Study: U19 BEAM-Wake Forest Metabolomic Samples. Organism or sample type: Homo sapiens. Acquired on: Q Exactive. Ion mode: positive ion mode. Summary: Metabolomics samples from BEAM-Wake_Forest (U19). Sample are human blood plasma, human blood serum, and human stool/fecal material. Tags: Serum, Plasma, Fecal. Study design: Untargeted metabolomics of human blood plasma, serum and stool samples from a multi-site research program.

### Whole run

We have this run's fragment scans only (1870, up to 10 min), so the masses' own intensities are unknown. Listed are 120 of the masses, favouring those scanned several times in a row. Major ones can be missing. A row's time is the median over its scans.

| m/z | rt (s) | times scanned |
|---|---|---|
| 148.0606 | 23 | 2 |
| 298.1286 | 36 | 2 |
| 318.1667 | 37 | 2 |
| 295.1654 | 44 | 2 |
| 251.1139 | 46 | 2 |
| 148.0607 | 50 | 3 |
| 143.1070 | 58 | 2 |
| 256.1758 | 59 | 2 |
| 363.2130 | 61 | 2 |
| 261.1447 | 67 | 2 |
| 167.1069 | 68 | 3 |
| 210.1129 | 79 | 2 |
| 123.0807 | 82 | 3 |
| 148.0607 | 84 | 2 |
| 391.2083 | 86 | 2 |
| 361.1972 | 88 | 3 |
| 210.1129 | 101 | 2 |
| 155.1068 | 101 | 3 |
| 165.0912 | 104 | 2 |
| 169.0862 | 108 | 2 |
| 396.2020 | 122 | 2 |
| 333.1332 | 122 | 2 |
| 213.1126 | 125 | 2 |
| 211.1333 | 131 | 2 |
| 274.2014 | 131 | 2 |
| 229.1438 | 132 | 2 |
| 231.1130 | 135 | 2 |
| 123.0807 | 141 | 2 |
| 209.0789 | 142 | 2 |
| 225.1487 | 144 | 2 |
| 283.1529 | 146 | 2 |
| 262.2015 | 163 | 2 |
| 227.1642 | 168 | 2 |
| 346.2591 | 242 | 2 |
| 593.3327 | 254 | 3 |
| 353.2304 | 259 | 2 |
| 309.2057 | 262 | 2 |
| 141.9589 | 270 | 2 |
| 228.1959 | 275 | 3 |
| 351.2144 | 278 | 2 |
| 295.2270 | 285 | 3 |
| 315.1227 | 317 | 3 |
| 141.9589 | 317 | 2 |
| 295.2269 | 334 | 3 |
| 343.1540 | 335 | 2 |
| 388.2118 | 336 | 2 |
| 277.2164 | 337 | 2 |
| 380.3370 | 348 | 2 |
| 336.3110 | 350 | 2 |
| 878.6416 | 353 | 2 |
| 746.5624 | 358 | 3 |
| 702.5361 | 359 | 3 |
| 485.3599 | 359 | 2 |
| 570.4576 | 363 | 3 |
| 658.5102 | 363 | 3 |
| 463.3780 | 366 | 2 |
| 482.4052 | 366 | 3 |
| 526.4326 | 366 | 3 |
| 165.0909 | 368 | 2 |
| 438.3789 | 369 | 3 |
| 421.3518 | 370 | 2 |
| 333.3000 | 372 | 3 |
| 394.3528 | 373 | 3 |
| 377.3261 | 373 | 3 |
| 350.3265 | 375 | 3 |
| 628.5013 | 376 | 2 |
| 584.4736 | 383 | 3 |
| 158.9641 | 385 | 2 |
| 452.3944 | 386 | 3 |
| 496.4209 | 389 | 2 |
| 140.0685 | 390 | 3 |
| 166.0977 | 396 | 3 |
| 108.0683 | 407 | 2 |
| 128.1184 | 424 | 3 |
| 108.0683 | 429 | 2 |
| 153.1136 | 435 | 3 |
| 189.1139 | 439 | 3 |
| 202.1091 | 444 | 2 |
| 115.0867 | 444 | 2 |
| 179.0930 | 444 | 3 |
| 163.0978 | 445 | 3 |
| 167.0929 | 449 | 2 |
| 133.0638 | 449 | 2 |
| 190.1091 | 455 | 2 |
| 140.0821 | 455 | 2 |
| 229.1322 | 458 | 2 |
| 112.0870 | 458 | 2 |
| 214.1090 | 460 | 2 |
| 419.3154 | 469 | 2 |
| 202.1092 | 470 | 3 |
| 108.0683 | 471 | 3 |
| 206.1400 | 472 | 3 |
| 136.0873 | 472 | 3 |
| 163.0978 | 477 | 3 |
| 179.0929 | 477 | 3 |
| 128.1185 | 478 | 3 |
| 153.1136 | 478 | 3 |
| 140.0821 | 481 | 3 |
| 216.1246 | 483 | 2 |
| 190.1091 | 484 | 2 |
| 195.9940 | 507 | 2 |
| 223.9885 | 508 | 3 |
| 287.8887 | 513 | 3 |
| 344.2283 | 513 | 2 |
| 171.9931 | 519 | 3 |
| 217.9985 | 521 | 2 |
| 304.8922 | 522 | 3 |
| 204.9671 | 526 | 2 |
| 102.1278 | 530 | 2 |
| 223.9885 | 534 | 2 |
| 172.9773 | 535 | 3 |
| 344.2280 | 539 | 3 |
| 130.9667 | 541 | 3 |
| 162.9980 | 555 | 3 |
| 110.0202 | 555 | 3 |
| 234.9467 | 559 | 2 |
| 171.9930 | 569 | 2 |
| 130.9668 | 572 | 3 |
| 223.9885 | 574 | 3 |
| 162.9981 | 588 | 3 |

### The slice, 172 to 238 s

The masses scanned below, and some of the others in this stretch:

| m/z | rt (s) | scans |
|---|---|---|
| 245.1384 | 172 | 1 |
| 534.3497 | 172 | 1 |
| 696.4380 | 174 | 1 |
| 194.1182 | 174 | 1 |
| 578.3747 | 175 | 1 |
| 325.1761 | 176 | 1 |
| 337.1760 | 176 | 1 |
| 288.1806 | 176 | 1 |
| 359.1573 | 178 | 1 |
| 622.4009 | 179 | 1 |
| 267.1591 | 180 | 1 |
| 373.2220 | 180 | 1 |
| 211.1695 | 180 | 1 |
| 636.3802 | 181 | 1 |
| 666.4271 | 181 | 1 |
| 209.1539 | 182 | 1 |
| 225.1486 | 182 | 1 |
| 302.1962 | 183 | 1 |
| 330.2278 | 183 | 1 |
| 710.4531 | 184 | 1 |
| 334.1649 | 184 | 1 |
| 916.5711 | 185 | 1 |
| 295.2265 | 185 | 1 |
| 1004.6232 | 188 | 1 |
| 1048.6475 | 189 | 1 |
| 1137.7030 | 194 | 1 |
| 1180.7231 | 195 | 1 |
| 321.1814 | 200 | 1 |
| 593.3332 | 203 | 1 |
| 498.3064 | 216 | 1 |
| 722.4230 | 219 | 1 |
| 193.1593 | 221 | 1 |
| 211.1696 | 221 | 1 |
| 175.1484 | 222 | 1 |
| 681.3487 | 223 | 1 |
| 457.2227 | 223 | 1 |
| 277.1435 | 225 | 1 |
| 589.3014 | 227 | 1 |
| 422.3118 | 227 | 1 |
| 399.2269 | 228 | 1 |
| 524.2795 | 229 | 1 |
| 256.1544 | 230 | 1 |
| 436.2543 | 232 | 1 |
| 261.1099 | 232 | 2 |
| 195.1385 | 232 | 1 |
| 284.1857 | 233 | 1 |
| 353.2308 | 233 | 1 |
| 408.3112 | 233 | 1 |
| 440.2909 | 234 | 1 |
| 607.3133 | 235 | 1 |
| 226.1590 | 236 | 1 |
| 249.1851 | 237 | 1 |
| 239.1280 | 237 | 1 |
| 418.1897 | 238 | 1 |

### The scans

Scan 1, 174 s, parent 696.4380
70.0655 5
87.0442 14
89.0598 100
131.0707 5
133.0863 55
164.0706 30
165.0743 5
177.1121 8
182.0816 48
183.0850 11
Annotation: Composition C30H66NO16+; not identified further. Confidence 0.99. Class: Organooxygen compounds.
Peaks: 87.0442 C4H7O2+ | 89.0598 C4H9O2+ | 131.0707 C6H11O3+ | 133.0863 C6H13O3+ | 164.0706 C9H10NO2+ | 177.1121 C8H17O4+ | 182.0816 C9H12NO3+

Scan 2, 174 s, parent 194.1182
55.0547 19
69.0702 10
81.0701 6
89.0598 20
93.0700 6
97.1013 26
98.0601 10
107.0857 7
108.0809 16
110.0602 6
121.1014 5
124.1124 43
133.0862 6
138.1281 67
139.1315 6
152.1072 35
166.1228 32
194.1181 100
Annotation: Composition C11H16NO2+; not identified further. Confidence 0.92.
Peaks: 55.0547 C4H7+ | 69.0702 C5H9+ | 81.0701 C6H9+ | 93.0700 C7H9+ | 97.1013 C7H13+ loss of C4H3NO2 | 98.0601 C5H8NO+ loss of C6H8O | 107.0857 C8H11+ loss of C3H5NO2 | 108.0809 C7H10N+ loss of C4H6O2 | 110.0602 C6H8NO+ loss of C5H8O | 121.1014 C9H13+ loss of C2H3NO2 | 124.1124 C8H14N+ loss of C3H2O2 | 138.1281 C9H16N+ loss of C2O2 | 152.1072 C9H14NO+ loss of C2H2O | 166.1228 C10H16NO+ loss of CO | 194.1181 C11H16NO2+ (precursor)

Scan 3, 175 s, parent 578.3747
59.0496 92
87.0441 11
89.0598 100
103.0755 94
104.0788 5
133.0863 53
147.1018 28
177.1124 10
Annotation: [M+NH4]+ of C25H52O13, probably COCCOCCOCCOCCOCCOCCOCCOCCOCCOCCOCCOCCO. Confidence 0.73.
Peaks: 59.0496 C3H7O+ | 87.0441 C4H7O2+ | 89.0598 C4H9O2+ | 103.0755 C5H11O2+ | 133.0863 C6H13O3+ | 147.1018 C7H15O3+ | 177.1124 C8H17O4+
Chance of each structure for C25H52O13 [M+NH4]+: 73% COCCOCCOCCOCCOCCOCCOCCOCCOCCOCCOCCOCCO | 27% none of these

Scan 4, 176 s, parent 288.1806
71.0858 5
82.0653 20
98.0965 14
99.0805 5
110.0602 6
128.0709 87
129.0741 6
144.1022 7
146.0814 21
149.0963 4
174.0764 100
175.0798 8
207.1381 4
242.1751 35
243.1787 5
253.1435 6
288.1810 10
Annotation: Ion C14H26NO5+, likely [M+H]+ of C14H25NO5; structure open. Confidence 0.96. Class: Carboxylic acids and derivatives.
Peaks: 71.0858 C5H11+ | 82.0653 C5H8N+ | 98.0965 C6H12N+ | 99.0805 C6H11O+ | 110.0602 C6H8NO+ | 128.0709 C6H10NO2+ | 144.1022 C7H14NO2+ | 146.0814 C6H12NO3+ | 149.0963 C10H13O+ | 174.0764 C7H12NO4+ | 207.1381 C13H19O2+ | 242.1751 C13H24NO3+ loss of CH2O2 | 253.1435 C14H21O4+ loss of H2O + NH3 | 288.1810 C14H26NO5+ (precursor)

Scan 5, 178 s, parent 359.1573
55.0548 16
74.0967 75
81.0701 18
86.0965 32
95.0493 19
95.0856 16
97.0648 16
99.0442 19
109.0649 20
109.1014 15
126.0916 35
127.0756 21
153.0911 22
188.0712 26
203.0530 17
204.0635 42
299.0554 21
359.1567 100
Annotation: Best ion formula, uncertain: C17H24N2NaO5+. Another ion of the same compound would help confirm this. Confidence 0.76.
Peaks: 55.0548 C4H7+ | 74.0967 C4H12N+ | 81.0701 C6H9+ | 86.0965 C5H12N+ | 95.0493 C6H7O+ | 95.0856 C7H11+ | 97.0648 C6H9O+ | 99.0442 C5H7O2+ | 109.0649 C7H9O+ | 109.1014 C8H13+ | 126.0916 C7H12NO+ | 127.0756 C7H11O2+ | 153.0911 C9H13O2+ | 188.0712 C11H10NO2+ | 204.0635 C9H11NNaO3+ | 359.1567 C17H24N2NaO5+ (precursor)

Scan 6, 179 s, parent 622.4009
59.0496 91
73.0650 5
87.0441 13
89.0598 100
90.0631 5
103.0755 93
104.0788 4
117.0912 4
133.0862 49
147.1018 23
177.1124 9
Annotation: [M+NH4]+ of C27H56O14; best candidate, uncertain: COCCOCCOCCOCCOCCOCCOCCOCCOCCOCCOCCOCCOCCO. Confidence 0.65. Class: Organooxygen compounds.
Peaks: 59.0496 C3H7O+ | 73.0650 C4H9O+ | 87.0441 C4H7O2+ | 89.0598 C4H9O2+ | 103.0755 C5H11O2+ | 117.0912 C6H13O2+ | 133.0862 C6H13O3+ | 147.1018 C7H15O3+ | 177.1124 C8H17O4+
Chance of each structure for C27H56O14 [M+NH4]+: 65% COCCOCCOCCOCCOCCOCCOCCOCCOCCOCCOCCOCCOCCO | 35% none of these

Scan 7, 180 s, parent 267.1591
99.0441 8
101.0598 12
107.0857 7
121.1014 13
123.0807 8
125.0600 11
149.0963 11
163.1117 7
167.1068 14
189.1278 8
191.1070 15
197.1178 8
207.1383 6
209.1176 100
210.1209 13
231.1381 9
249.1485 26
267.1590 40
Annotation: Composition C15H23O4+; not identified further. Confidence 1.00.
Peaks: 99.0441 C5H7O2+ | 101.0598 C5H9O2+ | 107.0857 C8H11+ | 121.1014 C9H13+ | 123.0807 C8H11O+ | 125.0600 C7H9O2+ | 149.0963 C10H13O+ | 163.1117 C11H15O+ | 167.1068 C10H15O2+ | 189.1278 C13H17O+ loss of C2H6O3 | 191.1070 C12H15O2+ loss of C3H8O2 | 197.1178 C11H17O3+ loss of C4H6O | 207.1383 C13H19O2+ loss of C2H4O2 | 209.1176 C12H17O3+ loss of C3H6O | 231.1381 C15H19O2+ loss of 2 H2O | 249.1485 C15H21O3+ loss of H2O | 267.1590 C15H23O4+ (precursor)

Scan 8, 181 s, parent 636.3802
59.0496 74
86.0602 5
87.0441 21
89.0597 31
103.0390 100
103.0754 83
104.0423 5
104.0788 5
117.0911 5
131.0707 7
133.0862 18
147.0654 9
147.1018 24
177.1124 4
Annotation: Ion C27H58NO15+, likely [M+NH4]+ of C27H54O15; structure open. Confidence 0.93. Class: Carboxylic acids and derivatives.
Peaks: 59.0496 C3H7O+ | 87.0441 C4H7O2+ | 89.0597 C4H9O2+ | 103.0390 C4H7O3+ | 103.0754 C5H11O2+ | 117.0911 C6H13O2+ | 131.0707 C6H11O3+ | 133.0862 C6H13O3+ | 147.0654 C6H11O4+ | 147.1018 C7H15O3+ | 177.1124 C8H17O4+
Chance of each structure for C27H54O15 [M+NH4]+: 43% COC(=O)COCCOCCOCCOCCOCCOCCOCCOCCOCCOCCOCCOCCO | 13% O=C(O)CCOCCOCCOCCOCCOCCOCCOCCOCCOCCOCCOCCOCCO | 44% none of these

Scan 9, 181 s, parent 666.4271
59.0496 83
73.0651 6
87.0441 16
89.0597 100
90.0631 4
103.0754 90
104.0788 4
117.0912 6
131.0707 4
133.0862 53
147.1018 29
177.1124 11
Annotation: [M+NH4]+ of C29H60O15; best candidate, uncertain: COCCOCCOCCOCCOCCOCCOCCOCCOCCOCCOCCOCCOCCOCCO. Confidence 0.70. Class: Organooxygen compounds.
Peaks: 59.0496 C3H7O+ | 73.0651 C4H9O+ | 87.0441 C4H7O2+ | 89.0597 C4H9O2+ | 103.0754 C5H11O2+ | 117.0912 C6H13O2+ | 131.0707 C6H11O3+ | 133.0862 C6H13O3+ | 147.1018 C7H15O3+ | 177.1124 C8H17O4+
Chance of each structure for C29H60O15 [M+NH4]+: 70% COCCOCCOCCOCCOCCOCCOCCOCCOCCOCCOCCOCCOCCOCCO | 30% none of these

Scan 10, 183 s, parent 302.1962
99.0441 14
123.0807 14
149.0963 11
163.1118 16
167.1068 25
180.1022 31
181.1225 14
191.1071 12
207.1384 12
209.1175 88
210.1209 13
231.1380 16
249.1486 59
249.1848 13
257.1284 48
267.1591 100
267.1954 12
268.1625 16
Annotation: Ion C15H28NO5+, likely [M+NH4]+ of C15H24O5; structure open. Confidence 0.98.
Peaks: 99.0441 C5H7O2+ | 123.0807 C8H11O+ | 149.0963 C10H13O+ | 163.1118 C11H15O+ | 167.1068 C10H15O2+ | 181.1225 C11H17O2+ | 191.1071 C12H15O2+ | 207.1384 C13H19O2+ | 209.1175 C12H17O3+ | 231.1380 C15H19O2+ | 249.1486 C15H21O3+ loss of 2 H2O + NH3 | 267.1591 C15H23O4+ loss of H2O + NH3

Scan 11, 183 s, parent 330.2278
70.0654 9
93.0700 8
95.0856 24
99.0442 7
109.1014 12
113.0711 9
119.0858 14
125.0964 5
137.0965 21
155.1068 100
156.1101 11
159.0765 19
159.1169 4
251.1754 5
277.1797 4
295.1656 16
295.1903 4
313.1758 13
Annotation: Ion C17H32NO5+, likely [M+NH4]+ of C17H28O5; structure open. Confidence 0.96.
Peaks: 93.0700 C7H9+ | 95.0856 C7H11+ | 99.0442 C5H7O2+ | 109.1014 C8H13+ | 119.0858 C9H11+ | 125.0964 C8H13O+ | 137.0965 C9H13O+ | 155.1068 C9H15O2+ | 159.1169 C12H15+ | 277.1797 C17H25O3+ loss of 2 H2O + NH3 | 295.1903 C17H27O4+ loss of H2O + NH3

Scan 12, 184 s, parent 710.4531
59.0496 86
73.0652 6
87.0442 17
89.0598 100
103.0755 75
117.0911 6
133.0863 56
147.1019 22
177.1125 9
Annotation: [M+NH4]+ of C31H64O16; best candidate, uncertain: COCCOCCOCCOCCOCCOCCOCCOCCOCCOCCOCCOCCOCCOCCOCCO. Confidence 0.53.
Peaks: 59.0496 C3H7O+ | 73.0652 C4H9O+ | 87.0442 C4H7O2+ | 89.0598 C4H9O2+ | 103.0755 C5H11O2+ | 117.0911 C6H13O2+ | 133.0863 C6H13O3+ | 147.1019 C7H15O3+ | 177.1125 C8H17O4+
Chance of each structure for C31H64O16 [M+NH4]+: 53% COCCOCCOCCOCCOCCOCCOCCOCCOCCOCCOCCOCCOCCOCCOCCO | 47% none of these

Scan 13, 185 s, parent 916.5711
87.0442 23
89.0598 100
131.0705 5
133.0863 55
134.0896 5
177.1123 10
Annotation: [M+NH4]+ of C40H82O21, probably OCCOCCOCCOCCOCCOCCOCCOCCOCCOCCOCCOCCOCCOCCOCCOCCOCCOCCOCCOCCO. Confidence 0.77. Class: Organooxygen compounds.
Peaks: 87.0442 C4H7O2+ | 89.0598 C4H9O2+ | 131.0705 C6H11O3+ | 133.0863 C6H13O3+ | 177.1123 C8H17O4+
Chance of each structure for C40H82O21 [M+NH4]+: 77% OCCOCCOCCOCCOCCOCCOCCOCCOCCOCCOCCOCCOCCOCCOCCOCCOCCOCCOCCOCCO | 23% none of these

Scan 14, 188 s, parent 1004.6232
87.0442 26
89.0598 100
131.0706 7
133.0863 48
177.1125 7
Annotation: [M+NH4]+ of C44H90O23, probably OCCOCCOCCOCCOCCOCCOCCOCCOCCOCCOCCOCCOCCOCCOCCOCCOCCOCCOCCOCCOCCOCCO. Confidence 0.75. Class: Organooxygen compounds.
Peaks: 87.0442 C4H7O2+ | 89.0598 C4H9O2+ | 131.0706 C6H11O3+ | 133.0863 C6H13O3+ | 177.1125 C8H17O4+
Chance of each structure for C44H90O23 [M+NH4]+: 75% OCCOCCOCCOCCOCCOCCOCCOCCOCCOCCOCCOCCOCCOCCOCCOCCOCCOCCOCCOCCOCCOCCO | 25% none of these

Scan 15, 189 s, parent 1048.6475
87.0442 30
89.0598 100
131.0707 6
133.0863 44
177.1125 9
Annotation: [M+NH4]+ of C46H94O24; best candidate, uncertain: OCCOCCOCCOCCOCCOCCOCCOCCOCCOCCOCCOCCOCCOCCOCCOCCOCCOCCOCCOCCOCCOCCOCCO. Confidence 0.67.
Peaks: 87.0442 C4H7O2+ | 89.0598 C4H9O2+ | 131.0707 C6H11O3+ | 133.0863 C6H13O3+ | 177.1125 C8H17O4+
Chance of each structure for C46H94O24 [M+NH4]+: 67% OCCOCCOCCOCCOCCOCCOCCOCCOCCOCCOCCOCCOCCOCCOCCOCCOCCOCCOCCOCCOCCOCCOCCO | 33% none of these

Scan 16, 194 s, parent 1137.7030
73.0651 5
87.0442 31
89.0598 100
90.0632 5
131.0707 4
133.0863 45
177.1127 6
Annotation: [M+NH4]+ of C50H102O26; best candidate, uncertain: OCCOCCOCCOCCOCCOCCOCCOCCOCCOCCOCCOCCOCCOCCOCCOCCOCCOCCOCCOCCOCCOCCOCCOCCOCCO. The selected precursor is its M+1 isotope peak. Confidence 0.61.

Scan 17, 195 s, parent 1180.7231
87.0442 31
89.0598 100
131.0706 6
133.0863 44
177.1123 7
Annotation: [M+NH4]+ of C52H106O27; best candidate, uncertain: OCCOCCOCCOCCOCCOCCOCCOCCOCCOCCOCCOCCOCCOCCOCCOCCOCCOCCOCCOCCOCCOCCOCCOCCOCCOCCO. Confidence 0.56.
Peaks: 87.0442 C4H7O2+ | 89.0598 C4H9O2+ | 131.0706 C6H11O3+ | 133.0863 C6H13O3+ | 177.1123 C8H17O4+
Chance of each structure for C52H106O27 [M+NH4]+: 56% OCCOCCOCCOCCOCCOCCOCCOCCOCCOCCOCCOCCOCCOCCOCCOCCOCCOCCOCCOCCOCCOCCOCCOCCOCCOCCO | 44% none of these

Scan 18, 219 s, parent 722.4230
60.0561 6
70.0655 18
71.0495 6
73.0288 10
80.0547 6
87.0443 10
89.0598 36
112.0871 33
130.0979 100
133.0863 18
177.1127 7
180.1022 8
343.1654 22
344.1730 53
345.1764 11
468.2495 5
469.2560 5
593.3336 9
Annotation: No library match. No confident formula. Small ions: 133.0863 C6H13O3+, 130.0979 C5H12N3O+, 112.0871 C5H10N3+, 89.0598 C4H9O2+, 87.0443 C4H7O2+, 73.0288 C3H5O2+, 71.0495 C4H7O+, 70.0655 C4H8N+.

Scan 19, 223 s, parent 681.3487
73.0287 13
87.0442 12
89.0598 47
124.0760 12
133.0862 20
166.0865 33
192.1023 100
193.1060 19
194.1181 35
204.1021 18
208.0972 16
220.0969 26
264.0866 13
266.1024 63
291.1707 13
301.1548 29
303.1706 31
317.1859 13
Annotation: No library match. No confident formula. Small ions: 133.0862 C6H13O3+, 124.0760 C7H10NO+, 89.0598 C4H9O2+, 87.0442 C4H7O2+, 73.0287 C3H5O2+.

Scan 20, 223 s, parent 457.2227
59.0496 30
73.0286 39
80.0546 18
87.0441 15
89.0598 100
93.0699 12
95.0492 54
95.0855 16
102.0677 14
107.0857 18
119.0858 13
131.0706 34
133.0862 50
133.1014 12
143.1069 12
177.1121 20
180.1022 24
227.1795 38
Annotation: Composition C26H33O7+; not identified further. A better scan would help confirm this. Confidence 0.96.
Peaks: 59.0496 C3H7O+ | 73.0286 C3H5O2+ | 87.0441 C4H7O2+ | 93.0699 C7H9+ | 95.0492 C6H7O+ | 95.0855 C7H11+ | 107.0857 C8H11+ | 119.0858 C9H11+ | 131.0706 C6H11O3+ | 133.1014 C10H13+ | 143.1069 C8H15O2+ | 227.1795 C17H23+

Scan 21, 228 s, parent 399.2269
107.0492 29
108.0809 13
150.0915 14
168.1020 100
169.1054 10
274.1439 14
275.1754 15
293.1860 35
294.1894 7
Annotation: Ion C23H31N2O4+, likely [M+H]+ of C23H30N2O4; structure open. Confidence 0.85.
Peaks: 107.0492 C7H7O+ | 108.0809 C7H10N+ | 150.0915 C9H12NO+ | 168.1020 C9H14NO2+ | 274.1439 C16H20NO3+ | 275.1754 C16H23N2O2+ | 293.1860 C16H25N2O3+

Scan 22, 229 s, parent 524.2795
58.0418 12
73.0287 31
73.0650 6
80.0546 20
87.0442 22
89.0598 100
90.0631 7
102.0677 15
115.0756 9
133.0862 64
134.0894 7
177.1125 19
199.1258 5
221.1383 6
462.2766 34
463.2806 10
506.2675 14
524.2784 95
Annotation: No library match. Tentative formulas, best first: C26H42N3O6S+, score 0.10. Small ions: 133.0862 C6H13O3+, 115.0756 C6H11O2+, 89.0598 C4H9O2+, 87.0442 C4H7O2+, 73.0650 C4H9O+, 73.0287 C3H5O2+.

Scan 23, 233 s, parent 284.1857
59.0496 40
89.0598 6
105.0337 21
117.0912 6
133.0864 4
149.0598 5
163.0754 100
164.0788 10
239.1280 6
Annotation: Best ion formula, uncertain: C15H26NO4+. Much of the strong signal is not assigned to this ion.

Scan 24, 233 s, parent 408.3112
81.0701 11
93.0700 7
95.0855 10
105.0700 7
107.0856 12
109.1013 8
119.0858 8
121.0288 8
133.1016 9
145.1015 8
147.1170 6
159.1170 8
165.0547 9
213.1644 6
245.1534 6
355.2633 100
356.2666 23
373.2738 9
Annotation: [M+NH4]+ of C24H38O4; a weak lead is 7alpha-hydroxy-3-oxo-5beta-cholan-24-oate, CC(CCC(=O)O)C1CCC2C3C(O)CC4CC(=O)CCC4(C)C3CCC12C or something close to it. Confidence 0.65.
Peaks: 81.0701 C6H9+ | 93.0700 C7H9+ | 95.0855 C7H11+ | 105.0700 C8H9+ | 107.0856 C8H11+ | 109.1013 C8H13+ | 119.0858 C9H11+ | 121.0288 C7H5O2+ | 133.1016 C10H13+ | 145.1015 C11H13+ | 147.1170 C11H15+ | 159.1170 C12H15+ | 165.0547 C9H9O3+ | 213.1644 C16H21+ | 355.2633 C24H35O2+ loss of 2 H2O + NH3 | 373.2738 C24H37O3+ loss of H2O + NH3

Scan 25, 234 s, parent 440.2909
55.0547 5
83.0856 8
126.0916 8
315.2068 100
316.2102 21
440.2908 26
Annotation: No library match. Tentative formulas, best first: C26H38N3O3+, score 0.44. Small ions: 126.0916 C7H12NO+, 83.0856 C6H11+.

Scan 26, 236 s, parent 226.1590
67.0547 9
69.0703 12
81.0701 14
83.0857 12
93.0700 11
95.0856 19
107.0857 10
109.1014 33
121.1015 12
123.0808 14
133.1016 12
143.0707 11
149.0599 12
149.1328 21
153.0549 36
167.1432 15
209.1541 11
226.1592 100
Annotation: Best ion formula, uncertain: C16H20N+. Confidence 0.81.
Peaks: 67.0547 C5H7+ | 69.0703 C5H9+ | 81.0701 C6H9+ | 83.0857 C6H11+ | 93.0700 C7H9+ | 95.0856 C7H11+ | 107.0857 C8H11+ | 109.1014 C8H13+ | 121.1015 C9H13+ | 133.1016 C10H13+ loss of C6H7N | 149.1328 C11H17+ loss of C5H3N | 226.1592 C16H20N+ (precursor)

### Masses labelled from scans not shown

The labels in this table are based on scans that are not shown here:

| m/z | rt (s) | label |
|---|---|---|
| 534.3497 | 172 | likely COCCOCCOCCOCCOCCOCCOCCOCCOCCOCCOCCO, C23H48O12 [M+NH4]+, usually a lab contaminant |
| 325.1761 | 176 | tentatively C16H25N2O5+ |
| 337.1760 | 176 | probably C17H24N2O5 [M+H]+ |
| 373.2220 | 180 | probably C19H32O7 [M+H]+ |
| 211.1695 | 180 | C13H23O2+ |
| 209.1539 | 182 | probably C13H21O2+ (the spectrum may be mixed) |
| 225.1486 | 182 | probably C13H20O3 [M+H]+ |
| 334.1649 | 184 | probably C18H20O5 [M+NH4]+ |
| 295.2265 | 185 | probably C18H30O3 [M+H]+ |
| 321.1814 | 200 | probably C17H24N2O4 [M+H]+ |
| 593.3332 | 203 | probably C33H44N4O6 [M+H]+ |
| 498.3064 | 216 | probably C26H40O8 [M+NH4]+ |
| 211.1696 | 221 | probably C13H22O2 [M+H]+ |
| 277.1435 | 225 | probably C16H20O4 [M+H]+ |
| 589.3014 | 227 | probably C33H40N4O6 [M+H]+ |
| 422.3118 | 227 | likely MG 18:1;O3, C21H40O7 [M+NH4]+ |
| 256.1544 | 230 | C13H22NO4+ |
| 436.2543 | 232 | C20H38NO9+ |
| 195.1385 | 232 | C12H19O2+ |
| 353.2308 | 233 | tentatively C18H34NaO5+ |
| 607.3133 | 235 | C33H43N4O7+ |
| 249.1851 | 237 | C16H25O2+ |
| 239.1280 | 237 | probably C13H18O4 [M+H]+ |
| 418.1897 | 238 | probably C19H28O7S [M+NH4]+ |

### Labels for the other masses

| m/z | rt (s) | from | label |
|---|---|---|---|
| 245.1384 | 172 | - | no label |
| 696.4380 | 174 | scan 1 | C30H66NO16+, in a PEG-type series, so probably a contaminant |
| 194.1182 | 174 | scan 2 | C11H16NO2+ |
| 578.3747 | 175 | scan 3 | likely COCCOCCOCCOCCOCCOCCOCCOCCOCCOCCOCCOCCO, C25H52O13 [M+NH4]+, usually a lab contaminant |
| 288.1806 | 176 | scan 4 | probably C14H25NO5 [M+H]+ |
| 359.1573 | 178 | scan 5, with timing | probably [M+Na]+ of the molecule that gives 337.1760 (C17H24N2O5) |
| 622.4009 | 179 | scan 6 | tentatively COCCOCCOCCOCCOCCOCCOCCOCCOCCOCCOCCOCCOCCO, C27H56O14 [M+NH4]+, usually a lab contaminant |
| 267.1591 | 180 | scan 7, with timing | probably [M+H-H2O]+ of the molecule that gives 302.1962 (C15H24O5) |
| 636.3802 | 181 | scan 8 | probably C27H54O15 [M+NH4]+ |
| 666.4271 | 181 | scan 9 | tentatively COCCOCCOCCOCCOCCOCCOCCOCCOCCOCCOCCOCCOCCOCCO, C29H60O15 [M+NH4]+, usually a lab contaminant |
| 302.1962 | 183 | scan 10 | probably C15H24O5 [M+NH4]+ |
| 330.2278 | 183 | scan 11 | probably C17H28O5 [M+NH4]+ |
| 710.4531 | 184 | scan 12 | tentatively COCCOCCOCCOCCOCCOCCOCCOCCOCCOCCOCCOCCOCCOCCOCCO, C31H64O16 [M+NH4]+, usually a lab contaminant |
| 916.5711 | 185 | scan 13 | likely OCCOCCOCCOCCOCCOCCOCCOCCOCCOCCOCCOCCOCCOCCOCCOCCOCCOCCOCCOCCO, C40H82O21 [M+NH4]+, usually a lab contaminant |
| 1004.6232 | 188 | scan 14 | likely OCCOCCOCCOCCOCCOCCOCCOCCOCCOCCOCCOCCOCCOCCOCCOCCOCCOCCOCCOCCOCCOCCO, C44H90O23 [M+NH4]+, usually a lab contaminant |
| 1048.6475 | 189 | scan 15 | tentatively OCCOCCOCCOCCOCCOCCOCCOCCOCCOCCOCCOCCOCCOCCOCCOCCOCCOCCOCCOCCOCCOCCOCCO, C46H94O24 [M+NH4]+, usually a lab contaminant |
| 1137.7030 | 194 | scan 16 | perhaps an isotope peak of C50H106NO26+ |
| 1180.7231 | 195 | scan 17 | tentatively OCCOCCOCCOCCOCCOCCOCCOCCOCCOCCOCCOCCOCCOCCOCCOCCOCCOCCOCCOCCOCCOCCOCCOCCOCCOCCO, C52H106O27 [M+NH4]+, usually a lab contaminant |
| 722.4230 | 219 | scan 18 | no label |
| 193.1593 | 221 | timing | probably [M+H-H2O]+ of the molecule that gives 211.1696 (C13H22O2) |
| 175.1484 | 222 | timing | probably [M+H-2H2O]+ of the molecule that gives 211.1696 (C13H22O2) |
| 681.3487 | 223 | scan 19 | no label |
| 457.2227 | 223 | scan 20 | probably C26H33O7+ |
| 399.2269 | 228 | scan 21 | probably C23H30N2O4 [M+H]+ |
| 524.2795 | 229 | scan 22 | no label |
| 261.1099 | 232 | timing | probably [M+Na]+ of the molecule that gives 239.1280 (C13H18O4) |
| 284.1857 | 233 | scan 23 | tentatively C15H26NO4+ (the spectrum may be mixed) |
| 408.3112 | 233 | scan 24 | tentatively 7alpha-hydroxy-3-oxo-5beta-cholan-24-oate or an isomer, C24H38O4 [M+NH4]+ |
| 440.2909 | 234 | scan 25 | no label |
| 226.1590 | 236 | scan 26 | tentatively C16H20N+ |

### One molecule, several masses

- At 176 s, 2 masses probably come from one molecule, C17H24N2O5: 337.1760 [M+H]+ and 359.1573 [M+Na]+.
- At 183 s, 2 masses probably come from one molecule, C15H24O5: 302.1962 [M+NH4]+ and 267.1591 [M+H-H2O]+.
- At 221 s, 3 masses probably come from one molecule, C13H22O2: 211.1696 [M+H]+, 193.1593 [M+H-H2O]+ and 175.1484 [M+H-2H2O]+.
- At 237 s, 2 masses probably come from one molecule, C13H18O4: 239.1280 [M+H]+ and 261.1099 [M+Na]+.